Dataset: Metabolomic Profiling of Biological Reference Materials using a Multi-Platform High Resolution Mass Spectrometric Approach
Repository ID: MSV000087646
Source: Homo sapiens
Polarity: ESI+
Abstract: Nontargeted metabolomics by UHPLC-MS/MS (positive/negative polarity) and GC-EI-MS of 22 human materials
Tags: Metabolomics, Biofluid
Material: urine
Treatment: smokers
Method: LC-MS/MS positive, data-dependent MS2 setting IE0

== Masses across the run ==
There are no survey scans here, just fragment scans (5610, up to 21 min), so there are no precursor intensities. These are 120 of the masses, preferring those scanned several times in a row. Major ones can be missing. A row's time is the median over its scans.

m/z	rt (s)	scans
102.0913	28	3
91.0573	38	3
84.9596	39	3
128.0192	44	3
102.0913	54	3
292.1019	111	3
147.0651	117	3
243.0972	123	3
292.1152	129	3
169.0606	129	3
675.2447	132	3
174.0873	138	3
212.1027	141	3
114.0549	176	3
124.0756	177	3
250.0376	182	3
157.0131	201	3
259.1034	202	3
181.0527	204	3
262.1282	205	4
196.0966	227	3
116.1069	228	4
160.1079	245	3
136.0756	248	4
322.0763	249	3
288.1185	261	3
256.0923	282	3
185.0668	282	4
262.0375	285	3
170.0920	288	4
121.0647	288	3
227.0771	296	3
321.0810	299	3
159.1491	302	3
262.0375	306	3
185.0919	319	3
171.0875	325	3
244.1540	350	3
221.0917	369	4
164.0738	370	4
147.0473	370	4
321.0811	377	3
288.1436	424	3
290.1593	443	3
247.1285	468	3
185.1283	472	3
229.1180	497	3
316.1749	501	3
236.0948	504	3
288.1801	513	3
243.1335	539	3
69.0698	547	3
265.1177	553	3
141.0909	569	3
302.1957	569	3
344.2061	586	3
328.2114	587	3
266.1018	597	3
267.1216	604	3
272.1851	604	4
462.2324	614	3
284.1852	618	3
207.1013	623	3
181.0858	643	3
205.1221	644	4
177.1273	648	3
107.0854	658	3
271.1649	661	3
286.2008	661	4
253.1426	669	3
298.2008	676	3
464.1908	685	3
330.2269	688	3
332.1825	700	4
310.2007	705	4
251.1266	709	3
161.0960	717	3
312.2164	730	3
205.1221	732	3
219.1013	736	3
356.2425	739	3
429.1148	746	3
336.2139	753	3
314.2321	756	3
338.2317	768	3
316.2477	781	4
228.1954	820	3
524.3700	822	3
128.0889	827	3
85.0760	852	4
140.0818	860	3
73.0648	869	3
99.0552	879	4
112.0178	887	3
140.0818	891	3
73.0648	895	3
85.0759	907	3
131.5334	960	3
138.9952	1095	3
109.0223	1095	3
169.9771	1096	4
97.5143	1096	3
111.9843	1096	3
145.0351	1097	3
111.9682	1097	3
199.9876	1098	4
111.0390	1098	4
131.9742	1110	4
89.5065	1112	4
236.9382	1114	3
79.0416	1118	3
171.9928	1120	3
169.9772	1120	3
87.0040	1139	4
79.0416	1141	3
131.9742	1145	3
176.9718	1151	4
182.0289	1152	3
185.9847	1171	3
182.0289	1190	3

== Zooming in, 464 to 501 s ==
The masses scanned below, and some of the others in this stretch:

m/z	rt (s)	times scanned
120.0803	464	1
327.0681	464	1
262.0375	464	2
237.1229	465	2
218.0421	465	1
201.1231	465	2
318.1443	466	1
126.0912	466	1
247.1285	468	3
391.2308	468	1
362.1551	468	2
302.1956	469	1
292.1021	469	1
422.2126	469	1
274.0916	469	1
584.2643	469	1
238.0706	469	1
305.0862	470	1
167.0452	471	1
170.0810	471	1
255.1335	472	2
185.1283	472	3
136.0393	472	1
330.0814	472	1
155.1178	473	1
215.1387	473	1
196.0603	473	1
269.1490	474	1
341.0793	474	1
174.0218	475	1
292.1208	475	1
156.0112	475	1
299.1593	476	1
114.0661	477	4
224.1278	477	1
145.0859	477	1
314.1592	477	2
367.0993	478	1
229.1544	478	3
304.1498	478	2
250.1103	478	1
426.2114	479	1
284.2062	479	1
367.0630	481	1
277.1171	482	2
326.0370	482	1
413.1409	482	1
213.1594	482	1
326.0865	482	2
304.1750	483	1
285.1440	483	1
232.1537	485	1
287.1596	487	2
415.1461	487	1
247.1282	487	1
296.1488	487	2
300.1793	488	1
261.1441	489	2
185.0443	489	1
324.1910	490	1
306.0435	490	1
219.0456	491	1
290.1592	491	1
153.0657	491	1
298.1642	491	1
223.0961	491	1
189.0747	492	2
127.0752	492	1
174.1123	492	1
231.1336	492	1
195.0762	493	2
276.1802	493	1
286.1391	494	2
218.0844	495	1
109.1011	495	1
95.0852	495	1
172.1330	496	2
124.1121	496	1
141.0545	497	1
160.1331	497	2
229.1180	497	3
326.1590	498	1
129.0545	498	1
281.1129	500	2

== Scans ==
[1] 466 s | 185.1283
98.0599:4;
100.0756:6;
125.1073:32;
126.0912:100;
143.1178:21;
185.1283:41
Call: Composition C9H17N2O2+; not identified further. Confidence 1.00.
Annotated peaks:
- m/z 100.0756 C5H10NO+ (C4H7NO lost)
- m/z 125.1073 C7H13N2+ (C2H4O2 lost)
- m/z 126.0912 C7H12NO+ (C2H5NO lost)
- m/z 143.1178 C7H15N2O+ (C2H2O lost)
- m/z 185.1283 C9H17N2O2+ (precursor)

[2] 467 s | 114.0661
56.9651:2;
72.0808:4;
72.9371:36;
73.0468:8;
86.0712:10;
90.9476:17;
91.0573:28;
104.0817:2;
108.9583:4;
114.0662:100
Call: Tentative composition C4H8N3O+. The call may need more than this one scan.

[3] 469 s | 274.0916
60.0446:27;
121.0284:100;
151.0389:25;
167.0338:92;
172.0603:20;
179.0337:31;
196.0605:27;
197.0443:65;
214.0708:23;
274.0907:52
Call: Composition C11H16NO7+; not identified further. Confidence 1.00. Class: Organooxygen compounds.
Annotated peaks:
- m/z 60.0446 C2H6NO+
- m/z 121.0284 C7H5O2+
- m/z 151.0389 C8H7O3+
- m/z 167.0338 C8H7O4+
- m/z 172.0603 C7H10NO4+
- m/z 179.0337 C9H7O4+
- m/z 196.0605 C9H10NO4+ (C2H6O3 lost)
- m/z 197.0443 C9H9O5+ (C2H7NO2 lost)
- m/z 214.0708 C9H12NO5+ (C2H4O2 lost)
- m/z 274.0907 C11H16NO7+ (precursor)

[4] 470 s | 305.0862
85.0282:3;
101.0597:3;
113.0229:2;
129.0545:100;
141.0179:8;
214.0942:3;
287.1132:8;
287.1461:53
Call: Likely formula C12H16O9 ([M+H]+, ion C12H17O9+). Confidence 0.71.
Annotated peaks:
- m/z 129.0545 C6H9O3+
- m/z 141.0179 C6H5O4+

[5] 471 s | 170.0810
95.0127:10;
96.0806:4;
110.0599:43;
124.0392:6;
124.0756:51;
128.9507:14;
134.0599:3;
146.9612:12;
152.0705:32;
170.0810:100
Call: Composition C8H12NO3+; not identified further. Confidence 0.97.
Annotated peaks:
- m/z 95.0127 C5H3O2+ (C3H9NO lost)
- m/z 96.0806 C6H10N+ (C2H2O3 lost)
- m/z 110.0599 C6H8NO+ (C2H4O2 lost)
- m/z 124.0392 C6H6NO2+ (C2H6O lost)
- m/z 124.0756 C7H10NO+ (CH2O2 lost)
- m/z 134.0599 C8H8NO+ (2 H2O lost)
- m/z 152.0705 C8H10NO2+ (H2O lost)
- m/z 170.0810 C8H12NO3+ (precursor)

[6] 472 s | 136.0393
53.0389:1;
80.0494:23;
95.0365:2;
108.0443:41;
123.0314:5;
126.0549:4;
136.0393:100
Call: Composition C7H6NO2+; not identified further. Confidence 1.00. Class: Benzene and substituted derivatives.
Annotated peaks:
- m/z 80.0494 C5H6N+ (C2O2 lost)
- m/z 108.0443 C6H6NO+ (CO lost)
- m/z 123.0314 C6H5NO2+•
- m/z 136.0393 C7H6NO2+ (precursor)

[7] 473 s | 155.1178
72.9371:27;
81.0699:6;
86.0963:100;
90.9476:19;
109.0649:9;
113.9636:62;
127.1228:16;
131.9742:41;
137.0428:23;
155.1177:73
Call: Composition C8H15N2O+; not identified further. Possibly formed in the source.

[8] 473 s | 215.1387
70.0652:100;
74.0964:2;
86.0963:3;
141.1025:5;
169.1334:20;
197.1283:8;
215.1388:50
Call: Likely formula C10H18N2O3 ([M+H]+, ion C10H19N2O3+). Confidence 0.86.
Annotated peaks:
- m/z 70.0652 C4H8N+
- m/z 141.1025 C7H13N2O+ (C3H6O2 lost)
- m/z 169.1334 C9H17N2O+ (CH2O2 lost)
- m/z 197.1283 C10H17N2O2+ (H2O lost)
- m/z 215.1388 C10H19N2O3+ (precursor)

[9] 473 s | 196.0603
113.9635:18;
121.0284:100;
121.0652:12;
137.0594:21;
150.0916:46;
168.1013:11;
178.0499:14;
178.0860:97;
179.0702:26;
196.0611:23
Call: Likely formula C9H9NO4 ([M+H]+, ion C9H10NO4+).

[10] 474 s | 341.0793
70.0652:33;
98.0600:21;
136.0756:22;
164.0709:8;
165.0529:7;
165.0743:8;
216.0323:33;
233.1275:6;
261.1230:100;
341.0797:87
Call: Likely cyclo(Pro-sTyr), O=C1NC(Cc2ccc(OS(=O)(=O)O)cc2)C(=O)N2CCCC12 or a close isomer (C14H16N2O6S, [M+H]+). Confidence 0.73.
Annotated peaks:
- m/z 70.0652 C4H8N+
- m/z 98.0600 C5H8NO+
- m/z 136.0756 C8H10NO+
- m/z 164.0709 C9H10NO2+
- m/z 216.0323 C8H10NO4S+
- m/z 233.1275 C13H17N2O2+
- m/z 261.1230 C14H17N2O3+ (SO3 lost)
- m/z 341.0797 C14H17N2O6S+ (precursor)

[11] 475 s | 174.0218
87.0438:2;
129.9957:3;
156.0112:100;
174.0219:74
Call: Tentatively 2-(1-hydroxyethyl)-1,3-thiazole-4-carboxylic acid, CC(O)c1nc(C(=O)O)cs1 (C6H7NO3S, [M+H]+). Confidence 0.69.
Possible structures for C6H7NO3S [M+H]+ (probability):
- 2-(1-hydroxyethyl)-1,3-thiazole-4-carboxylic acid, CC(O)c1nc(C(=O)O)cs1, p=0.69
- not listed, p=0.31
Annotated peaks:
- m/z 156.0112 C6H6NO2S+ (H2O lost)
- m/z 174.0219 C6H8NO3S+ (precursor)

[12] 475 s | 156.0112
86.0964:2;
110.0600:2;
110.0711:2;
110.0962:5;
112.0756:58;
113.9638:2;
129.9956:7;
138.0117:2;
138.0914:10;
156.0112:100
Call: Composition C6H6NO2S+; not identified further. Another ion of the same compound would help confirm this.

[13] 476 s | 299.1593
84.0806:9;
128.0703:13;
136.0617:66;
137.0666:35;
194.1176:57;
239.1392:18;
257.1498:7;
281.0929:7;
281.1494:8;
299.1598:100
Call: Tentative composition C14H23N2O5+. This scan alone may not settle the call. Confidence 0.86.
Annotated peaks:
- m/z 84.0806 C5H10N+
- m/z 128.0703 C6H10NO2+
- m/z 194.1176 C11H16NO2+
- m/z 239.1392 C12H19N2O3+ (C2H4O2 lost)
- m/z 257.1498 C12H21N2O4+ (C2H2O lost)
- m/z 281.1494 C14H21N2O4+ (H2O lost)
- m/z 299.1598 C14H23N2O5+ (precursor)

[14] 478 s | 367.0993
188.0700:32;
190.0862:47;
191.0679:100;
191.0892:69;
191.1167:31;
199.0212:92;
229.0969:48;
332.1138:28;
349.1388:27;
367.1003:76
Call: Neutral losses: C6H8O6 to 191.0679.

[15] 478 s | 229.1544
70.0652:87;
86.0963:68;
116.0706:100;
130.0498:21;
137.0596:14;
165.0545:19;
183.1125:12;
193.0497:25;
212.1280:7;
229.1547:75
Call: Tentatively H-Ile-Pro-OH, CCC(C)C(N)C(=O)N1CCCC1C(=O)O or a related isomer (C11H20N2O3, [M+H]+). Confidence 0.50.
Annotated peaks:
- m/z 70.0652 C4H8N+
- m/z 86.0963 C5H12N+
- m/z 116.0706 C5H10NO2+
- m/z 130.0498 C5H8NO3+ (C6H13N lost)
- m/z 137.0596 C8H9O2+
- m/z 183.1125 C9H15N2O2+ (C2H6O lost)
- m/z 212.1280 C11H18NO3+ (NH3 lost)
- m/z 229.1547 C11H21N2O3+ (precursor)

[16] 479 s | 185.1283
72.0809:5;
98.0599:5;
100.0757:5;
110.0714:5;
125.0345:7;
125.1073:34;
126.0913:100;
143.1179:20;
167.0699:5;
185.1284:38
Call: Composition C9H17N2O2+; not identified further. Confidence 1.00.
Annotated peaks:
- m/z 72.0809 C4H10N+
- m/z 98.0599 C5H8NO+ (C4H9NO lost)
- m/z 100.0757 C5H10NO+ (C4H7NO lost)
- m/z 125.1073 C7H13N2+ (C2H4O2 lost)
- m/z 126.0913 C7H12NO+ (C2H5NO lost)
- m/z 143.1179 C7H15N2O+ (C2H2O lost)
- m/z 185.1284 C9H17N2O2+ (precursor)

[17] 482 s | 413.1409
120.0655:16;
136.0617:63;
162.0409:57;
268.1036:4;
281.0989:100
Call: Formula C15H20N6O8, ion [M+H]+. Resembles N6-Threonylcarbamoyladenosine (CC(O)C(NC(=O)Nc1ncnc2c1ncn2C1OC(CO)C(O)C1O)C(=O)O) but not peak for peak; possibly an isomer.
Annotated peaks:
- m/z 120.0655 C4H10NO3+
- m/z 136.0617 C5H6N5+
- m/z 162.0409 C6H4N5O+
- m/z 268.1036 C10H14N5O4+
- m/z 281.0989 C10H13N6O4+

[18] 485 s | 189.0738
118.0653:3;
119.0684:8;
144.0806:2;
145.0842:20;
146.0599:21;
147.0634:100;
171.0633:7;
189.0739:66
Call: Reads as siloxane background ion. Confidence 0.95.

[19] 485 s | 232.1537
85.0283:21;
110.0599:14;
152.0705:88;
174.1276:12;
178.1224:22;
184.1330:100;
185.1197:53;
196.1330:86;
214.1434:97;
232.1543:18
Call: Tentative composition C11H22NO4+. Confidence 0.86.
Annotated peaks:
- m/z 85.0283 C4H5O2+
- m/z 110.0599 C6H8NO+
- m/z 152.0705 C8H10NO2+
- m/z 178.1224 C11H16NO+ (3 H2O lost)
- m/z 184.1330 C10H18NO2+ (CH4O2 lost)
- m/z 196.1330 C11H18NO2+ (2 H2O lost)
- m/z 214.1434 C11H20NO3+ (H2O lost)
- m/z 232.1543 C11H22NO4+ (precursor)

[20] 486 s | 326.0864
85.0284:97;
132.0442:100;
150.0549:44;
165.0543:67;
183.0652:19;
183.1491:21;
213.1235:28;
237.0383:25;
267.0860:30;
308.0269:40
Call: Tentative composition C14H16NO8+. Confidence 0.72.
Annotated peaks:
- m/z 85.0284 C4H5O2+
- m/z 132.0442 C8H6NO+
- m/z 150.0549 C8H8NO2+
- m/z 165.0543 C9H9O3+
- m/z 183.0652 C9H11O4+
- m/z 237.0383 C11H9O6+ (C3H7NO2 lost)
- m/z 267.0860 C13H15O6+ (CHNO2 lost)

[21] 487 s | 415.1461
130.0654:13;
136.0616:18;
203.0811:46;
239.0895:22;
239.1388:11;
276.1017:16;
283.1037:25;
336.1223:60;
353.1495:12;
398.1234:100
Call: Neutral losses: C5H8O4 to 283.1037. Small ions: 136.0616 C5H6N5+, 130.0654 C9H8N+. Possible markers: 136.0616 (protonated adenine).

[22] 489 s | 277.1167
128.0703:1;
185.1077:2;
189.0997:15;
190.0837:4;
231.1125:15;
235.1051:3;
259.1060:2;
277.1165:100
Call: Tentative composition C12H18N2NaO4+. Confidence 0.71.
Annotated peaks:
- m/z 128.0703 C6H10NO2+
- m/z 185.1077 C12H13N2+
- m/z 189.0997 C9H14N2NaO+ (C3H4O3 lost)
- m/z 190.0837 C9H13NNaO2+ (C3H5NO2 lost)
- m/z 235.1051 C10H16N2NaO3+ (C2H2O lost)
- m/z 259.1060 C12H16N2NaO3+ (H2O lost)
- m/z 277.1165 C12H18N2NaO4+ (precursor)

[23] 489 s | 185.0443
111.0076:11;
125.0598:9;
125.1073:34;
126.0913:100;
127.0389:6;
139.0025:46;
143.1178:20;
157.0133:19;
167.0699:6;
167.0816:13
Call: Tentative composition C8H9O5+. Another ion of the same compound would help confirm this. Some main peaks are unassigned, so the spectrum may be mixed.

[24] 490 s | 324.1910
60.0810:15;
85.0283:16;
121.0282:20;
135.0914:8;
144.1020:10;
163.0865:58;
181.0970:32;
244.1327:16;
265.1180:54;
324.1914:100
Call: Tentative composition C16H26N3O4+. Confidence 0.51.
Annotated peaks:
- m/z 60.0810 C3H10N+
- m/z 85.0283 C4H5O2+
- m/z 121.0282 C7H5O2+
- m/z 135.0914 C8H11N2+
- m/z 144.1020 C7H14NO2+
- m/z 163.0865 C9H11N2O+
- m/z 181.0970 C9H13N2O2+
- m/z 244.1327 C15H18NO2+
- m/z 265.1180 C13H17N2O4+ (C3H9N lost)
- m/z 324.1914 C16H26N3O4+ (precursor)

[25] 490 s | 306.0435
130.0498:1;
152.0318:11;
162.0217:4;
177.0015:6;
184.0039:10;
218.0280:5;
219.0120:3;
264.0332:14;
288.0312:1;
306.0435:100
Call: Neutral losses: C2H2O to 264.0332, C5H7NO3 to 177.0015. Small ions: 130.0498 C5H8NO3+. Tentative formulas, best first: C9H17NNaO5S2+ 0.12.

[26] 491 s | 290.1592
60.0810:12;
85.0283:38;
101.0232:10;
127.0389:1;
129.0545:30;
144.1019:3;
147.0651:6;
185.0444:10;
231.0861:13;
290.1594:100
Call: Lipid: CAR 6:1;O2 (C13H23NO6, [M+H]+).
Annotated peaks:
- m/z 60.0810 C3H10N+
- m/z 85.0283 C4H5O2+
- m/z 101.0232 C4H5O3+
- m/z 129.0545 C6H9O3+
- m/z 144.1019 C7H14NO2+
- m/z 147.0651 C6H11O4+
- m/z 231.0861 C10H15O6+ (C3H9N lost)
- m/z 290.1594 C13H24NO6+ (precursor)

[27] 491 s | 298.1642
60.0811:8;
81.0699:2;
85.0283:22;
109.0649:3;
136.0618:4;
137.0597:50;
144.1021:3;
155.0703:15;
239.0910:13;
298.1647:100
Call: Composition C15H24NO5+; not identified further. Confidence 0.99.
Annotated peaks:
- m/z 60.0811 C3H10N+
- m/z 81.0699 C6H9+
- m/z 85.0283 C4H5O2+
- m/z 109.0649 C7H9O+
- m/z 137.0597 C8H9O2+
- m/z 144.1021 C7H14NO2+
- m/z 155.0703 C8H11O3+
- m/z 239.0910 C12H15O5+ (C3H9N lost)
- m/z 298.1647 C15H24NO5+ (precursor)

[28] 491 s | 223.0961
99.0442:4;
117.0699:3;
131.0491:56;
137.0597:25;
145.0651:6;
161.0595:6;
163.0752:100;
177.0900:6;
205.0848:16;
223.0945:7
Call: Likely formula C12H14O4 ([M+H]+, ion C12H15O4+). Confidence 0.86.
Annotated peaks:
- m/z 131.0491 C9H7O+ (C3H8O3 lost)
- m/z 137.0597 C8H9O2+ (C4H6O2 lost)
- m/z 145.0651 C10H9O+ (C2H6O3 lost)
- m/z 161.0595 C10H9O2+ (C2H6O2 lost)
- m/z 163.0752 C10H11O2+ (C2H4O2 lost)
- m/z 177.0900 C11H13O2+ (CH2O2 lost)
- m/z 223.0945 C12H15O4+ (precursor)

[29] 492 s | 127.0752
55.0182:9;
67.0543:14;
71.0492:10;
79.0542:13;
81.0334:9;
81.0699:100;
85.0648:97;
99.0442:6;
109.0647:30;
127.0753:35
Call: Composition C7H11O2+; not identified further. Confidence 1.00.
Annotated peaks:
- m/z 55.0182 C3H3O+ (C4H8O lost)
- m/z 67.0543 C5H7+ (C2H4O2 lost)
- m/z 71.0492 C4H7O+ (C3H4O lost)
- m/z 79.0542 C6H7+ (CH4O2 lost)
- m/z 81.0334 C5H5O+ (C2H6O lost)
- m/z 81.0699 C6H9+ (CH2O2 lost)
- m/z 85.0648 C5H9O+ (C2H2O lost)
- m/z 99.0442 C5H7O2+ (C2H4 lost)
- m/z 109.0647 C7H9O+ (H2O lost)
- m/z 127.0753 C7H11O2+ (precursor)

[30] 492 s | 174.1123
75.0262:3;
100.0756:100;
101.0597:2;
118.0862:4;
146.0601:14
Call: Likely formula C8H15NO3 ([M+H]+, ion C8H16NO3+). Confidence 0.96.
Annotated peaks:
- m/z 100.0756 C5H10NO+ (C3H6O2 lost)

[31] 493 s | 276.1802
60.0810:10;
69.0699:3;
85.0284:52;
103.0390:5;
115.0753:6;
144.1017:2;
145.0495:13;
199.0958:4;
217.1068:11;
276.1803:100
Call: Lipid: CAR 6:0;O (C13H25NO5, [M+H]+).
Annotated peaks:
- m/z 60.0810 C3H10N+
- m/z 69.0699 C5H9+
- m/z 85.0284 C4H5O2+
- m/z 103.0390 C4H7O3+
- m/z 115.0753 C6H11O2+
- m/z 145.0495 C6H9O4+
- m/z 199.0958 C10H15O4+
- m/z 217.1068 C10H17O5+ (C3H9N lost)
- m/z 276.1803 C13H26NO5+ (precursor)

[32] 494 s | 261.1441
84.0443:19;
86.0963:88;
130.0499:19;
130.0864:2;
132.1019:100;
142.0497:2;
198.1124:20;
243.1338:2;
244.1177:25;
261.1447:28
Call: Level 2: gamma-Glutamylleucine | C11H20N2O5 | [M+H]+ | CC(C)CC(N=C(O)CCC(N)C(=O)O)C(=O)O Stereochemistry is not determined.
Annotated peaks:
- m/z 84.0443 C4H6NO+
- m/z 86.0963 C5H12N+
- m/z 130.0499 C5H8NO3+
- m/z 132.1019 C6H14NO2+
- m/z 142.0497 C6H8NO3+
- m/z 198.1124 C10H16NO3+ (CH5NO2 lost)
- m/z 243.1338 C11H19N2O4+ (H2O lost)
- m/z 244.1177 C11H18NO5+ (NH3 lost)
- m/z 261.1447 C11H21N2O5+ (precursor)

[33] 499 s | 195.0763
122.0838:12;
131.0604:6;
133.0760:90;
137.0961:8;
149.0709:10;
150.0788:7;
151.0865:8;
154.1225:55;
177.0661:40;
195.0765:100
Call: Composition C9H11N2O3+; not identified further. Confidence 0.99.
Annotated peaks:
- m/z 122.0838 C7H10N2+•
- m/z 131.0604 C8H7N2+ (CH2O2 + H2O lost)
- m/z 133.0760 C8H9N2+ (CH2O3 lost)
- m/z 149.0709 C8H9N2O+ (CH2O2 lost)
- m/z 151.0865 C8H11N2O+ (CO2 lost)
- m/z 177.0661 C9H9N2O2+ (H2O lost)
- m/z 195.0765 C9H11N2O3+ (precursor)

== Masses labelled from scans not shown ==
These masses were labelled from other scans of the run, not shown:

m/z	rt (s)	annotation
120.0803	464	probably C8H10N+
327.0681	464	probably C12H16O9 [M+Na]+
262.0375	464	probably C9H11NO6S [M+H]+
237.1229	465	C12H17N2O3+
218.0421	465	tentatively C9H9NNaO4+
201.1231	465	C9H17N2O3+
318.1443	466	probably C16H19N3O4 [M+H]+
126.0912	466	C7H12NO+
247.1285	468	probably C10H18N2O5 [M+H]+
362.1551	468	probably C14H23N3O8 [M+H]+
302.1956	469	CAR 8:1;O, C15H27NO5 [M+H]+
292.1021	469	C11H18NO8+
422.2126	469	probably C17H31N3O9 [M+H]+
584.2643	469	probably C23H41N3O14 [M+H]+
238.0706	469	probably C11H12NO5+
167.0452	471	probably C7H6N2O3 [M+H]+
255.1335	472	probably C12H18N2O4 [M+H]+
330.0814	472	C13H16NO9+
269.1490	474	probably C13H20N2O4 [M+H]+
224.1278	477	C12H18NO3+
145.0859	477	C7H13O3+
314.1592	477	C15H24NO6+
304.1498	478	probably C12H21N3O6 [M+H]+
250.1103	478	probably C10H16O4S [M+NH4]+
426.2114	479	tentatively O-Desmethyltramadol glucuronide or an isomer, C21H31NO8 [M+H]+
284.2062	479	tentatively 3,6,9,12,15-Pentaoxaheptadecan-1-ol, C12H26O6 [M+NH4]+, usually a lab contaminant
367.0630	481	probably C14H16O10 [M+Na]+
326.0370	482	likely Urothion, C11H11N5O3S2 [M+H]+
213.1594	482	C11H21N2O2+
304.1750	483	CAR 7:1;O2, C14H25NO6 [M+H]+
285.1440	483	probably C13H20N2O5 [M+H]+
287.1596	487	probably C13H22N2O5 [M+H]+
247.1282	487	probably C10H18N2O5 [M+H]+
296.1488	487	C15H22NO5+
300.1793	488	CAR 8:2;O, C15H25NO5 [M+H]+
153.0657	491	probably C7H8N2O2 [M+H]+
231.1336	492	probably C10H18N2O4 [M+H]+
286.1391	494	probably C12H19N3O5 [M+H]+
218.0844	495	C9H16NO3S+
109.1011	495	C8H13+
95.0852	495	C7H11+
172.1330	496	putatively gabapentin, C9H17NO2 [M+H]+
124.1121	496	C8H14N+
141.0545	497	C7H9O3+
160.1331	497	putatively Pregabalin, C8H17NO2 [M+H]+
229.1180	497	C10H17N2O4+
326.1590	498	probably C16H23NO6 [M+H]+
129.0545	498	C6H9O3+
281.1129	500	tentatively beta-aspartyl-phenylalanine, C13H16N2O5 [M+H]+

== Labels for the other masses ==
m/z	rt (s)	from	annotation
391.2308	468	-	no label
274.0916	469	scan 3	C11H16NO7+
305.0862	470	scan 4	probably C12H16O9 [M+H]+
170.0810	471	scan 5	C8H12NO3+
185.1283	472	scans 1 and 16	C9H17N2O2+
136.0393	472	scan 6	C7H6NO2+
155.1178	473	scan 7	probably C8H15N2O+
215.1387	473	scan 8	probably C10H18N2O3 [M+H]+
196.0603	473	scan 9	probably C9H9NO4 [M+H]+
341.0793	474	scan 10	likely cyclo(Pro-sTyr) or an isomer, C14H16N2O6S [M+H]+
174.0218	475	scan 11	tentatively 2-(1-hydroxyethyl)-1,3-thiazole-4-carboxylic acid, C6H7NO3S [M+H]+
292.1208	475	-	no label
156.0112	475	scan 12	probably C6H6NO2S+
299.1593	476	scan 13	tentatively C14H23N2O5+
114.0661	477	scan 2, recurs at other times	tentatively C4H8N3O+ (perhaps background, or a peak's tail)
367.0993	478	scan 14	no label
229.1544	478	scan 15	tentatively H-Ile-Pro-OH or an isomer, C11H20N2O3 [M+H]+
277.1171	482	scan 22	tentatively C12H18N2NaO4+
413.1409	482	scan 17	tentatively N6-Threonylcarbamoyladenosine or an isomer, C15H20N6O8 [M+H]+
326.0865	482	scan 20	tentatively C14H16NO8+
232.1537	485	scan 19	tentatively C11H22NO4+
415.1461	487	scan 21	no label
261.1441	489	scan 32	putatively gamma-Glutamylleucine or an isomer, C11H20N2O5 [M+H]+
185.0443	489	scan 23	tentatively C8H9O5+ (the spectrum may be mixed)
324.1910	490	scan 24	tentatively C16H26N3O4+
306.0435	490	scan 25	no label
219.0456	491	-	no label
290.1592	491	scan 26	CAR 6:1;O2, C13H23NO6 [M+H]+
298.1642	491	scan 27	C15H24NO5+
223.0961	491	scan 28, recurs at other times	probably C12H14O4 [M+H]+ (perhaps background, or a peak's tail)
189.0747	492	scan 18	probably a siloxane background ion
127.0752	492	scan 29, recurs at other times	C7H11O2+ (perhaps background, or a peak's tail)
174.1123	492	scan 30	probably C8H15NO3 [M+H]+
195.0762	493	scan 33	C9H11N2O3+
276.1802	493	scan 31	CAR 6:0;O, C13H25NO5 [M+H]+